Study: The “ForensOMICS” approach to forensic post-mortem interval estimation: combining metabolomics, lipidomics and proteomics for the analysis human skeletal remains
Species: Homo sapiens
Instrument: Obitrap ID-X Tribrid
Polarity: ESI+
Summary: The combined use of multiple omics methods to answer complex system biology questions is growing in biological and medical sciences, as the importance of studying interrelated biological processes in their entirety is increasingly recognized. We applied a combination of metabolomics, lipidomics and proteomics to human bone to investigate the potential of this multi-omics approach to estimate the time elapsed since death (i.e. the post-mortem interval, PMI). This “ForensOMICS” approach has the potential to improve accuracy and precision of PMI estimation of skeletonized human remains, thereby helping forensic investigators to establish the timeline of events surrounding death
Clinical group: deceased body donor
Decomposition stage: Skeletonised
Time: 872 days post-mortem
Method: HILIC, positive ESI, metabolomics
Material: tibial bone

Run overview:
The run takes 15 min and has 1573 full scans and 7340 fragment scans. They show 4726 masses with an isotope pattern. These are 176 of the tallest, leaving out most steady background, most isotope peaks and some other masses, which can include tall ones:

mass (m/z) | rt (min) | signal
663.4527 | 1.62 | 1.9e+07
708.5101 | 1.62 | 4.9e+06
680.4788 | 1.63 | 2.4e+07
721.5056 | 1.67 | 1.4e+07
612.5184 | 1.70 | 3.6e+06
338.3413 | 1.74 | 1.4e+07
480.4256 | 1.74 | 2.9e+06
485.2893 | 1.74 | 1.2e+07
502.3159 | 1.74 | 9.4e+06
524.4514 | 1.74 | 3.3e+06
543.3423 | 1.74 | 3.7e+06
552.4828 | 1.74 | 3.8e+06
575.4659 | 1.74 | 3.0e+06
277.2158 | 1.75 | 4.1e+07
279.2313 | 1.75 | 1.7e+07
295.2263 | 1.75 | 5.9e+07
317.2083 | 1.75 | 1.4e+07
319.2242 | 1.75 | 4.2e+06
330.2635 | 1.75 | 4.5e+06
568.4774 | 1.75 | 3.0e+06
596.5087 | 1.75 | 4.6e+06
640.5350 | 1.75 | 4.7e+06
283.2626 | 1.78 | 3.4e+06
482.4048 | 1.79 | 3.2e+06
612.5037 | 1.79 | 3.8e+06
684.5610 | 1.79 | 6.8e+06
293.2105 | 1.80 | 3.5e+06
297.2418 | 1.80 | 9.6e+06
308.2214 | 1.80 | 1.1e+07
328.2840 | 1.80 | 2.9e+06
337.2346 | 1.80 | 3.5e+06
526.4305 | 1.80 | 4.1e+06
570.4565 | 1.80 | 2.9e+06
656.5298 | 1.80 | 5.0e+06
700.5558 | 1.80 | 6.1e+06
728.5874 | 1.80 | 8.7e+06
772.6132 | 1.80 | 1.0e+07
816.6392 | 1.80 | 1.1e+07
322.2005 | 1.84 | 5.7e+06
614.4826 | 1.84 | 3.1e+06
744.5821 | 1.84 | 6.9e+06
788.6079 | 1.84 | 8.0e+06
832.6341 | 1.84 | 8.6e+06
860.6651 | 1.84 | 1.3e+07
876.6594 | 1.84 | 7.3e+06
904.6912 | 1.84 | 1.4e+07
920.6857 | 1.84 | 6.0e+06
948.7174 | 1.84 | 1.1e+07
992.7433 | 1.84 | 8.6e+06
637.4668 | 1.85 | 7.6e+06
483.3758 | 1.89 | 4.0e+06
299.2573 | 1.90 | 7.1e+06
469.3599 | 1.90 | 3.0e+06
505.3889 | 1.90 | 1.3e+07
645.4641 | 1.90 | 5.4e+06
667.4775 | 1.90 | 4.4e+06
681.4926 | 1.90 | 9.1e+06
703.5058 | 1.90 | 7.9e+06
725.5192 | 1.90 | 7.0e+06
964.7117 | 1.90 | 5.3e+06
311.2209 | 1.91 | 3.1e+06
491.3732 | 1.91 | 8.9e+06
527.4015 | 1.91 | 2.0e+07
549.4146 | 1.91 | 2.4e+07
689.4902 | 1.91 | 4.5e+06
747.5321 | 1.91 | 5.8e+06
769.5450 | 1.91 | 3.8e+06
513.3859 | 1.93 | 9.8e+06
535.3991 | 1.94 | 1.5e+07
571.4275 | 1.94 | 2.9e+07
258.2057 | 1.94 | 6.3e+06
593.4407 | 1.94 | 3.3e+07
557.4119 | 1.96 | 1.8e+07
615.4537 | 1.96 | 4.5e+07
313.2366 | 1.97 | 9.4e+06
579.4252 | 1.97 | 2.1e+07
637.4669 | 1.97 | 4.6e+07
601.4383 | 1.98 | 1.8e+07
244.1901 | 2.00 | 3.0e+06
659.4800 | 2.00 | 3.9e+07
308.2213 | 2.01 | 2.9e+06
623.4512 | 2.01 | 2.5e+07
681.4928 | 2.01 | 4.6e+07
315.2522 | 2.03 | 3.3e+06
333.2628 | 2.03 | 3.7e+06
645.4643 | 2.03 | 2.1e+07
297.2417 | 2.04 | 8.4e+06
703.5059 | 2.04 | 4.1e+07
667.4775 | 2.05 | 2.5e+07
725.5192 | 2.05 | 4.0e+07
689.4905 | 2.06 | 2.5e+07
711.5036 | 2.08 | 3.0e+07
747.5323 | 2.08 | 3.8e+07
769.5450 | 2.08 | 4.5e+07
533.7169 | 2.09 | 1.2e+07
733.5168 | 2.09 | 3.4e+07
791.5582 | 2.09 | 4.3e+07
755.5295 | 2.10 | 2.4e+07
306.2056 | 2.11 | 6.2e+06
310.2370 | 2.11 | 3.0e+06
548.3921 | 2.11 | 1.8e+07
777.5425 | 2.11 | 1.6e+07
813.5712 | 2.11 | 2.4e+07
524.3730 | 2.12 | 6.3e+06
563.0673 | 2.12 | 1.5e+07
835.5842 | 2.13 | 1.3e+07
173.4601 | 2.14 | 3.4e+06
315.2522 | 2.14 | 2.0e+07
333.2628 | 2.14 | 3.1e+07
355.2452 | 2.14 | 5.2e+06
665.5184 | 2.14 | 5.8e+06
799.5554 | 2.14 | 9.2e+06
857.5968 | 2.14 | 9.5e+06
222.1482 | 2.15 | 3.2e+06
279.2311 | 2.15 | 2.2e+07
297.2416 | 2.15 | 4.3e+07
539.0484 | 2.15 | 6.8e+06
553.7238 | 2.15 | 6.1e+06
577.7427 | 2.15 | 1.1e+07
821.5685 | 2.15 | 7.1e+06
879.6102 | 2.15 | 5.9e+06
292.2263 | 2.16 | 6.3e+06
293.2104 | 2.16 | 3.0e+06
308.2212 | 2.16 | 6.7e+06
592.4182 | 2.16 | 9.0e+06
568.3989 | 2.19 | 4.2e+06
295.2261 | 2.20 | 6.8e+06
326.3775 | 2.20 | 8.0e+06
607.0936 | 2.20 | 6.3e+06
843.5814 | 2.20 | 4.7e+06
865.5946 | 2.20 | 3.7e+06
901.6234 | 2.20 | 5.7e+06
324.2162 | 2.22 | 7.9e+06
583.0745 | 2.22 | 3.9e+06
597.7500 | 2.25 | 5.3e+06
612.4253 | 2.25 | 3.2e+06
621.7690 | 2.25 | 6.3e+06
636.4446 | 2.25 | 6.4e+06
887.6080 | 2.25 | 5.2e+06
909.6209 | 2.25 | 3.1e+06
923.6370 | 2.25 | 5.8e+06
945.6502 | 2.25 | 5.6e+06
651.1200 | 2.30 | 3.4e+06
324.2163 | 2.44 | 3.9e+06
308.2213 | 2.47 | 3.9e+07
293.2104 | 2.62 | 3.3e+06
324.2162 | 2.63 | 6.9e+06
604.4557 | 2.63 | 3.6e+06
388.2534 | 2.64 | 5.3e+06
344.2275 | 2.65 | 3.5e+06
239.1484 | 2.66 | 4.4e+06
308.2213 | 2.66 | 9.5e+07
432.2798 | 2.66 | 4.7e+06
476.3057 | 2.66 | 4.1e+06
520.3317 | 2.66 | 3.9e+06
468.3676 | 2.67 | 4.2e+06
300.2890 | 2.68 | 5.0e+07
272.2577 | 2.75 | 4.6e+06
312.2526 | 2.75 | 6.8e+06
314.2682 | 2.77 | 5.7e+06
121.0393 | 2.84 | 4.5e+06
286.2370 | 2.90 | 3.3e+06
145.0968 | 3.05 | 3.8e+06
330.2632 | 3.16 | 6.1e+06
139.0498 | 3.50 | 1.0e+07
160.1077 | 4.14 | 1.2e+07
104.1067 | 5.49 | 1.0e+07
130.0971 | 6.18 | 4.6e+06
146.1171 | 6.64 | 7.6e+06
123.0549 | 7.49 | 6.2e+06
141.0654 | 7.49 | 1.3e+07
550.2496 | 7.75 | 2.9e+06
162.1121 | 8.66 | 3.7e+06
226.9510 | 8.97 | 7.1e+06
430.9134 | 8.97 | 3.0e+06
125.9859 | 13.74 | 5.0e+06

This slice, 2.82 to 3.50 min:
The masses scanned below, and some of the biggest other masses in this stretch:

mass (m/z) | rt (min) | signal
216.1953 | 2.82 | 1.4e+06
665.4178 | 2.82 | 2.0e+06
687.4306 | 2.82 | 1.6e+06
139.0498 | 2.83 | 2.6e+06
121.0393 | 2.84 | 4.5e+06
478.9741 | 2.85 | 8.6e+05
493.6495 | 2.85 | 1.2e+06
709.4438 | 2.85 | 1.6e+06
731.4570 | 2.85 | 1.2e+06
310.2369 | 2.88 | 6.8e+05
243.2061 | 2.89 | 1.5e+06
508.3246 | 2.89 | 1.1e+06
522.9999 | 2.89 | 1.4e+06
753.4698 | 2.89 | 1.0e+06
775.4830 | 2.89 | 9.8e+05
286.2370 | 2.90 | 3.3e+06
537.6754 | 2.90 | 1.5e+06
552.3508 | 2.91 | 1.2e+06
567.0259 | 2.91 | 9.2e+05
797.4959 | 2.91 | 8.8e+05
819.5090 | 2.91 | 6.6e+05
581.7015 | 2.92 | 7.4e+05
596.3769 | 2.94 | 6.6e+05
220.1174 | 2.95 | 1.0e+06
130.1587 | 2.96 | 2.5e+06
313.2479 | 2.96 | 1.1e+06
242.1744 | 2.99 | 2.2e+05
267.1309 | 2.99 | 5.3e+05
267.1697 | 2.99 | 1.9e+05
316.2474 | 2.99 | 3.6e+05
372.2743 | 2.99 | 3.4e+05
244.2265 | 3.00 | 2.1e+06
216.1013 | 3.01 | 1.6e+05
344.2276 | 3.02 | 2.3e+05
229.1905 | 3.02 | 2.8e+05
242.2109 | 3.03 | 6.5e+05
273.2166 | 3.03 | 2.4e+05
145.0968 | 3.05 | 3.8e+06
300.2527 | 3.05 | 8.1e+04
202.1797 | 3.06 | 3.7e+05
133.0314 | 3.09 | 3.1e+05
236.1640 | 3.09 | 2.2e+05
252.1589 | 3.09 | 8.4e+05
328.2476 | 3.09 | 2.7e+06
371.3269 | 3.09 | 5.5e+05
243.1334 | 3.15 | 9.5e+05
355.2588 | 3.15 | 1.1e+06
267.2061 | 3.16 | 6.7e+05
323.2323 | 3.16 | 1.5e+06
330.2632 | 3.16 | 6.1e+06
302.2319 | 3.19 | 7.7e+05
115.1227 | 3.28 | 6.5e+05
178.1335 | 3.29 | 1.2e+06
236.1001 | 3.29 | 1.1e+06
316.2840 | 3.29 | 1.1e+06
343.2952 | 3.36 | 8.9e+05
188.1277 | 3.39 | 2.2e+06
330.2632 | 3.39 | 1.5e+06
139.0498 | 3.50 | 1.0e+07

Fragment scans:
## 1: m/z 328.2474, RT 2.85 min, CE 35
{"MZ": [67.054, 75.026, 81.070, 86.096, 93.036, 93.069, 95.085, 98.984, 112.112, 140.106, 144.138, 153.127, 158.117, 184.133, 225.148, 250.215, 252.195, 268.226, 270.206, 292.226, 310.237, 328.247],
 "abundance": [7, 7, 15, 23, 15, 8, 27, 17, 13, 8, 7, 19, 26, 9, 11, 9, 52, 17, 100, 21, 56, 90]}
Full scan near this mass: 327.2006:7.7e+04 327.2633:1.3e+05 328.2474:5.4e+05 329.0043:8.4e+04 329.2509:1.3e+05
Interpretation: Ion C18H34NO4+, likely [M+H]+ of C18H33NO4; structure open.

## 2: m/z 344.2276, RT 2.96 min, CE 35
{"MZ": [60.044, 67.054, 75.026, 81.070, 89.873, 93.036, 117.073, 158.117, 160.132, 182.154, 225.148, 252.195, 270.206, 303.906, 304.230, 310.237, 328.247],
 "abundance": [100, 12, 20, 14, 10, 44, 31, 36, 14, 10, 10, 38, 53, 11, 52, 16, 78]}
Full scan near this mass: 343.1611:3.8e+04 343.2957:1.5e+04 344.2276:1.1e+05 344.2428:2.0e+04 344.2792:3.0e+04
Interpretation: Unassigned.

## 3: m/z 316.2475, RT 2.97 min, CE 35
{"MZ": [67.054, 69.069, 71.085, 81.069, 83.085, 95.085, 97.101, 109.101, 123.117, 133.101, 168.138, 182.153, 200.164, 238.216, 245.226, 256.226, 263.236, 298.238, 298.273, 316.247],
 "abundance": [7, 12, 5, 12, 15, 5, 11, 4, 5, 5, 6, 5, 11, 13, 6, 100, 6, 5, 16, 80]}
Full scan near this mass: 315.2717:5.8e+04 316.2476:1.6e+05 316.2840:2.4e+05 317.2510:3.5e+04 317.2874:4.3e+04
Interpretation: Composition C17H34NO4+; not identified further.

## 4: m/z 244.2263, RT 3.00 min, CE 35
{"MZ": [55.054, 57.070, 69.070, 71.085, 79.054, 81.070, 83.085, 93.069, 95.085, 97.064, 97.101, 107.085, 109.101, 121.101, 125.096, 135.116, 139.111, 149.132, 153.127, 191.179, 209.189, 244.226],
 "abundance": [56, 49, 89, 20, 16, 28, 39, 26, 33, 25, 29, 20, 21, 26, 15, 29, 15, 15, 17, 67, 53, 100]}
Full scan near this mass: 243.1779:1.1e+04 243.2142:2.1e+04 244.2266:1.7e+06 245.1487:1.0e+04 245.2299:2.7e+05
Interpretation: Composition C14H30NO2+; not identified further. Likely class: Fatty Acyls.

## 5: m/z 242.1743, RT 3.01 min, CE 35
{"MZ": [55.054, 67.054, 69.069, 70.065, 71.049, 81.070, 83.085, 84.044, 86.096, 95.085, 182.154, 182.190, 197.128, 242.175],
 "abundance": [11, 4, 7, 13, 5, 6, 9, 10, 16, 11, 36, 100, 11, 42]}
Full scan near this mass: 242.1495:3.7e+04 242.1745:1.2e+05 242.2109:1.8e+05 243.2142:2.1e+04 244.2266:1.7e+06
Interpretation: Assigned ions: 182.154 C11H20NO+, 86.096 C5H12N+. Best ion formula, uncertain: C13H24NO3+. The spectrum may be mixed.

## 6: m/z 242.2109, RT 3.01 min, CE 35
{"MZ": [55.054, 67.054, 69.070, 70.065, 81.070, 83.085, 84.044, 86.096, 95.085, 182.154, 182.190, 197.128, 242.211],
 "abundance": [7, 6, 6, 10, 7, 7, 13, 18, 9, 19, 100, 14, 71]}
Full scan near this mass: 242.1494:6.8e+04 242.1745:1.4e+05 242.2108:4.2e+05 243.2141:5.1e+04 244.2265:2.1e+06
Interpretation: Peaks explained: 182.190 C12H24N+, 182.154 C11H20NO+, 95.085 C7H11+, 86.096 C5H12N+, 84.044 C4H6NO+, 70.065 C4H8N+. Composition C14H28NO2+; not identified further.

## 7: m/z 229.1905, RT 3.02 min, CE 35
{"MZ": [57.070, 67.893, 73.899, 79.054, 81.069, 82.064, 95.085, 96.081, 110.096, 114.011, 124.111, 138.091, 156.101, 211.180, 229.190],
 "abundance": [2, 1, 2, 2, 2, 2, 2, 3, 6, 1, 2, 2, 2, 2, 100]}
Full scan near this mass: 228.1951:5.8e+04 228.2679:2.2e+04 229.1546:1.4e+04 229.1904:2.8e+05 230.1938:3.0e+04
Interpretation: Fragment formulas: 110.096 C7H12N+, 96.081 C6H10N+, 79.054 C6H7+, 57.070 C4H9+. Composition C12H25N2O2+; not identified further.

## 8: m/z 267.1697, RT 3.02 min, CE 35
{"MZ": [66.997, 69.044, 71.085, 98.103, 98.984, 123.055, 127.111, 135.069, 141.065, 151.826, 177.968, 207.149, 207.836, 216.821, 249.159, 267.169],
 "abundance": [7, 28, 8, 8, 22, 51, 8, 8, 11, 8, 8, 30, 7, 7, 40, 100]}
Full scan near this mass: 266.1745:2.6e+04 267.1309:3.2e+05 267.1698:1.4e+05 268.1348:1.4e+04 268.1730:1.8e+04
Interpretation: Best ion formula, uncertain: C14H23N2O3+. The spectrum may be mixed.

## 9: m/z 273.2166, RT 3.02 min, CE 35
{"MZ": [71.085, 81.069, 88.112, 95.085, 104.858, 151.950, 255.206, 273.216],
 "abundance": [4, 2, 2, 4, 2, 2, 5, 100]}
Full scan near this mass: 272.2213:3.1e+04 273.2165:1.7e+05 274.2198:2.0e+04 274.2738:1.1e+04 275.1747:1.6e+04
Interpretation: Assigned ions: 255.206 C14H27N2O2+, 71.085 C5H11+. Composition C14H29N2O3+; not identified further.

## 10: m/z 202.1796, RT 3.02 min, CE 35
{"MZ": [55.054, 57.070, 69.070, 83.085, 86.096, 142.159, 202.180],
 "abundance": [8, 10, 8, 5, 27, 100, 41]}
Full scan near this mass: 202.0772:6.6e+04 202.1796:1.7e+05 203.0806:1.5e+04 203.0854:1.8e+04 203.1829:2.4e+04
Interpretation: Ion C11H24NO2+, likely [M+H]+ of C11H23NO2; structure open.

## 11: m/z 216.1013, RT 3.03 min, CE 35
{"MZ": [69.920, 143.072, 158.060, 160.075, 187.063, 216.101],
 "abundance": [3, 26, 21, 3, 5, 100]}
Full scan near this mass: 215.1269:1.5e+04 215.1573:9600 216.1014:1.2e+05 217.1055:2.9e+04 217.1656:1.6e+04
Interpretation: Assigned ions: 160.075 C10H10NO+, 158.060 C10H8NO+. Composition C13H14NO2+; not identified further.

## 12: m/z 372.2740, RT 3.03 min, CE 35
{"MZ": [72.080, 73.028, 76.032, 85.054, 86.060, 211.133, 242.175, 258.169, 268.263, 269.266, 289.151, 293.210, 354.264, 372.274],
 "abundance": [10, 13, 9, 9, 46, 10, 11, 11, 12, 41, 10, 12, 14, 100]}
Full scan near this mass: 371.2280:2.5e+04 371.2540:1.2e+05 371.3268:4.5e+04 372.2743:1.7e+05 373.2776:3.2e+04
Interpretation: Assigned ions: 354.264 C20H36NO4+, 86.060 C4H8NO+, 73.028 C3H5O2+. Best ion formula, uncertain: C20H38NO5+.

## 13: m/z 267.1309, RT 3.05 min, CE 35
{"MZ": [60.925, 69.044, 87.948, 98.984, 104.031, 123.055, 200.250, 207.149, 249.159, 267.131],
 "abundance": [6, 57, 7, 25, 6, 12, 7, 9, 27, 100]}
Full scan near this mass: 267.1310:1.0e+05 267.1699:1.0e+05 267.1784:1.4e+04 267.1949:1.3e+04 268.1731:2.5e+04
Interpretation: Best ion formula, uncertain: C11H20N2NaO4+. This scan alone may not settle the call. The spectrum may be mixed.

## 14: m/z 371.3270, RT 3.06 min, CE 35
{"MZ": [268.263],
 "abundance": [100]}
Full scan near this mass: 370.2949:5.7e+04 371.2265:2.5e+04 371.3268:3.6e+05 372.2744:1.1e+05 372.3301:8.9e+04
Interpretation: Composition C21H43N2O3+; not identified further.

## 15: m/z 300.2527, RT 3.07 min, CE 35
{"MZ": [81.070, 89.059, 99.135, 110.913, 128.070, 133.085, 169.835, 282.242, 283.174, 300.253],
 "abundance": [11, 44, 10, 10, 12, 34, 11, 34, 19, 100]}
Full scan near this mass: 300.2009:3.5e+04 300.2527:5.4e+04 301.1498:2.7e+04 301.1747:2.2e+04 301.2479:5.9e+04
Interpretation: Peaks explained: 282.242 C17H32NO2+, 128.070 C6H10NO2+, 81.070 C6H9+. Composition C17H34NO3+; not identified further.

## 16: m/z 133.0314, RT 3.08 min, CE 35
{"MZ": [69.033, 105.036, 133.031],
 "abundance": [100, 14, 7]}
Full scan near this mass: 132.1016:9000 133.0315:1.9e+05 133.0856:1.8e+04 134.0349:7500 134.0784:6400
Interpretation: Fragment formulas: 105.036 C4H9OS+, 69.033 C4H5O+. Best ion formula, uncertain: C5H9O2S+.

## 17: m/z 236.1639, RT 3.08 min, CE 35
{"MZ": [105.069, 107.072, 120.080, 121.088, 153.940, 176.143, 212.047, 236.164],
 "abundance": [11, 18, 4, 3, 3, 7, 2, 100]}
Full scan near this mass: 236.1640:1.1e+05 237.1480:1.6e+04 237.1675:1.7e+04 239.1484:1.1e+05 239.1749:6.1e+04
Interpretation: Ion C14H22NO2+, likely [M+H]+ of C14H21NO2; structure open.

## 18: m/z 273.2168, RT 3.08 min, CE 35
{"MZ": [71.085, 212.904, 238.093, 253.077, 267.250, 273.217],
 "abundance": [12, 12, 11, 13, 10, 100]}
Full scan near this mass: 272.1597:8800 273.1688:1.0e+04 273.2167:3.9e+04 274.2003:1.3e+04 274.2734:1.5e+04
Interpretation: Composition C14H29N2O3+; not identified further. This scan alone may not settle the call.

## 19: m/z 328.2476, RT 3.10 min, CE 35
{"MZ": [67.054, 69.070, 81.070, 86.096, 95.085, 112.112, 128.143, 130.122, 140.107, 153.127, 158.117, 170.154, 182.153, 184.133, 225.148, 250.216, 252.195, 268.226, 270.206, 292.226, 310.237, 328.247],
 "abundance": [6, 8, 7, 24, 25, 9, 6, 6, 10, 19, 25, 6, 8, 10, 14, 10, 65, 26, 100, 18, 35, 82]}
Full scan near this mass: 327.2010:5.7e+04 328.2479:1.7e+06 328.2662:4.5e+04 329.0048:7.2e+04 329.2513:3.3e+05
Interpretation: Fragment formulas: 310.237 C18H32NO3+, 270.206 C15H28NO3+, 252.195 C15H26NO2+. Composition C18H34NO4+; not identified further.

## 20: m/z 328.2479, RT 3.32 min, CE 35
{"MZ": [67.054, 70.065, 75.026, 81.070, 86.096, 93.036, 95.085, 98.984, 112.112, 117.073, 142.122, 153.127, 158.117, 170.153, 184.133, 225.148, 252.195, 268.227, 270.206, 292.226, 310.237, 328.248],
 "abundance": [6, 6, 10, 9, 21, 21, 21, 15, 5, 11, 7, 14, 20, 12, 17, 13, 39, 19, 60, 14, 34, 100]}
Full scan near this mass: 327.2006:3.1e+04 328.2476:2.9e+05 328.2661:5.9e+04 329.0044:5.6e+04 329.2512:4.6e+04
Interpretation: Composition C18H34NO4+; not identified further.

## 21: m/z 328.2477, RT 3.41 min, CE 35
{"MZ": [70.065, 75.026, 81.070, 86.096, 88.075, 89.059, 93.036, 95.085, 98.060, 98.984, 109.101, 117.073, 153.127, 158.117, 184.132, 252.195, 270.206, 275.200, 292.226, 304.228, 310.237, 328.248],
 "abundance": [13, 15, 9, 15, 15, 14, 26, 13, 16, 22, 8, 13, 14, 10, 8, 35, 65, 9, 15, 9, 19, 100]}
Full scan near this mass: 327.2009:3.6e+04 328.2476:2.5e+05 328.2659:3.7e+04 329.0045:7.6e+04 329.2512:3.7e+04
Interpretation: Composition C18H34NO4+; not identified further.

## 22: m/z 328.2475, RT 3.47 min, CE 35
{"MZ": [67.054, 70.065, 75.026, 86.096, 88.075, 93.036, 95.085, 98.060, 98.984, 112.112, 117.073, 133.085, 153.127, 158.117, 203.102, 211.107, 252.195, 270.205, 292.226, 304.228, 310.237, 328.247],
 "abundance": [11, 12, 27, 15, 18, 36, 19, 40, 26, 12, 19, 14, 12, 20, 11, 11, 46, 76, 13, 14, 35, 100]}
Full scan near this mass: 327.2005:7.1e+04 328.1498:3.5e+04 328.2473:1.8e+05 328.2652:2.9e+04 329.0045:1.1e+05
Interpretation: Peaks explained: 310.237 C18H32NO3+, 270.205 C15H28NO3+, 252.195 C15H26NO2+, 158.117 C8H16NO2+, 98.060 C5H8NO+, 95.085 C7H11+. Composition C18H34NO4+; not identified further.

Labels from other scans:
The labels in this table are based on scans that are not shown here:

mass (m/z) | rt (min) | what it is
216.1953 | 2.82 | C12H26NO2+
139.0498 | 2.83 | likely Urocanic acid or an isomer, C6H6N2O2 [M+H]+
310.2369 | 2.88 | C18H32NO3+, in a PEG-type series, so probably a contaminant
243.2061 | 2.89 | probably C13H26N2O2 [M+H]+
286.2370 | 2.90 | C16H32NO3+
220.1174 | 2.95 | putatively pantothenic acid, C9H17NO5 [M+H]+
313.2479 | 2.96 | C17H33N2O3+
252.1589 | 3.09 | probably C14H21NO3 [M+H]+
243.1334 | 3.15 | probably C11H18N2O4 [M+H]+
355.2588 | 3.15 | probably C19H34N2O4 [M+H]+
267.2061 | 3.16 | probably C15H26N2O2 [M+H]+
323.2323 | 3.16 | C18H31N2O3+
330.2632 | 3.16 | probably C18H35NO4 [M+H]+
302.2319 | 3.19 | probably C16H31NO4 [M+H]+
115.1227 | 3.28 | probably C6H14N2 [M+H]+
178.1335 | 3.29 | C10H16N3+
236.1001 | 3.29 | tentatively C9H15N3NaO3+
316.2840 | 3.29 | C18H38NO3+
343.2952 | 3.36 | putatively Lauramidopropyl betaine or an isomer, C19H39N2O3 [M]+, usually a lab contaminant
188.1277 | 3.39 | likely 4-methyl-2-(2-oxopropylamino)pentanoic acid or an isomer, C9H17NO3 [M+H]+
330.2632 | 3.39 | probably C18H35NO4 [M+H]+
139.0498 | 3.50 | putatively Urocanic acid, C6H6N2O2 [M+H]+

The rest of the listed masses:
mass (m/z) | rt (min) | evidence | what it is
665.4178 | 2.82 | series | probably a PEG-type polymer or detergent, in a series 44.026 Da apart in neutral mass
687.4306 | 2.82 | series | probably a PEG-type polymer or detergent, in a series 44.026 Da apart in neutral mass
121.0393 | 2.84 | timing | probably [M+H-H2O]+ of the molecule that gives 139.0498 (likely Urocanic acid or an isomer)
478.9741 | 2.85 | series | probably a PEG-type polymer or detergent, in a series 44.026 Da apart in neutral mass
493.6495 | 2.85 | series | probably a PEG-type polymer or detergent, in a series 44.026 Da apart in neutral mass
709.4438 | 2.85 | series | probably a PEG-type polymer or detergent, in a series 44.026 Da apart in neutral mass
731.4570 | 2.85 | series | probably a PEG-type polymer or detergent, in a series 44.026 Da apart in neutral mass
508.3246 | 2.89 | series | probably a PEG-type polymer or detergent, in a series 44.026 Da apart in neutral mass
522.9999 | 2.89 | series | probably a PEG-type polymer or detergent, in a series 44.026 Da apart in neutral mass
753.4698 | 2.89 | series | probably a PEG-type polymer or detergent, in a series 44.026 Da apart in neutral mass
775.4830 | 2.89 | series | probably a PEG-type polymer or detergent, in a series 44.026 Da apart in neutral mass
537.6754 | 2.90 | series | probably a PEG-type polymer or detergent, in a series 44.026 Da apart in neutral mass
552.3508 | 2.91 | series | probably a PEG-type polymer or detergent, in a series 44.026 Da apart in neutral mass
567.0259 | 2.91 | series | probably a PEG-type polymer or detergent, in a series 44.026 Da apart in neutral mass
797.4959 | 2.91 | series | probably a PEG-type polymer or detergent, in a series 44.026 Da apart in neutral mass
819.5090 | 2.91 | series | probably a PEG-type polymer or detergent, in a series 44.026 Da apart in neutral mass
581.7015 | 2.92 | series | probably a PEG-type polymer or detergent, in a series 44.026 Da apart in neutral mass
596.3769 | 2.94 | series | probably a PEG-type polymer or detergent, in a series 44.026 Da apart in neutral mass
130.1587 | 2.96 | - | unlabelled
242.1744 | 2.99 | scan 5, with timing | C13H24NO3+, probably an in-source fragment of the molecule that gives 372.2743 (tentatively C20H38NO5+)
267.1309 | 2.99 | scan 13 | tentatively C11H20N2NaO4+ (the spectrum may be mixed)
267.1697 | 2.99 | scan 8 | tentatively C14H23N2O3+ (the spectrum may be mixed)
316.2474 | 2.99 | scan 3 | C17H34NO4+
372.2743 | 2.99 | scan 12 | tentatively C20H38NO5+
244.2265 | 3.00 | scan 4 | C14H30NO2+
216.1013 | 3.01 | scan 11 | C13H14NO2+
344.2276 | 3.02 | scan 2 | unlabelled
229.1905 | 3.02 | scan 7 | C12H25N2O2+
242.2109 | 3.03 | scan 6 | C14H28NO2+
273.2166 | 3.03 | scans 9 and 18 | C14H29N2O3+
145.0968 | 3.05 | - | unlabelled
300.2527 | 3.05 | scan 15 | C17H34NO3+
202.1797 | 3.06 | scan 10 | probably C11H23NO2 [M+H]+
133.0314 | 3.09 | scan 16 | tentatively C5H9O2S+
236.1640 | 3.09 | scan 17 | probably C14H21NO2 [M+H]+
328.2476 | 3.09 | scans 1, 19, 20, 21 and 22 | probably C18H33NO4 [M+H]+
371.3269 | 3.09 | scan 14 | C21H43N2O3+

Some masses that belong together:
- At 2.83 min, 2 masses probably come from one molecule, likely Urocanic acid or an isomer (C6H6N2O2): 139.0498 [M+H]+ and 121.0393 [M+H-H2O]+.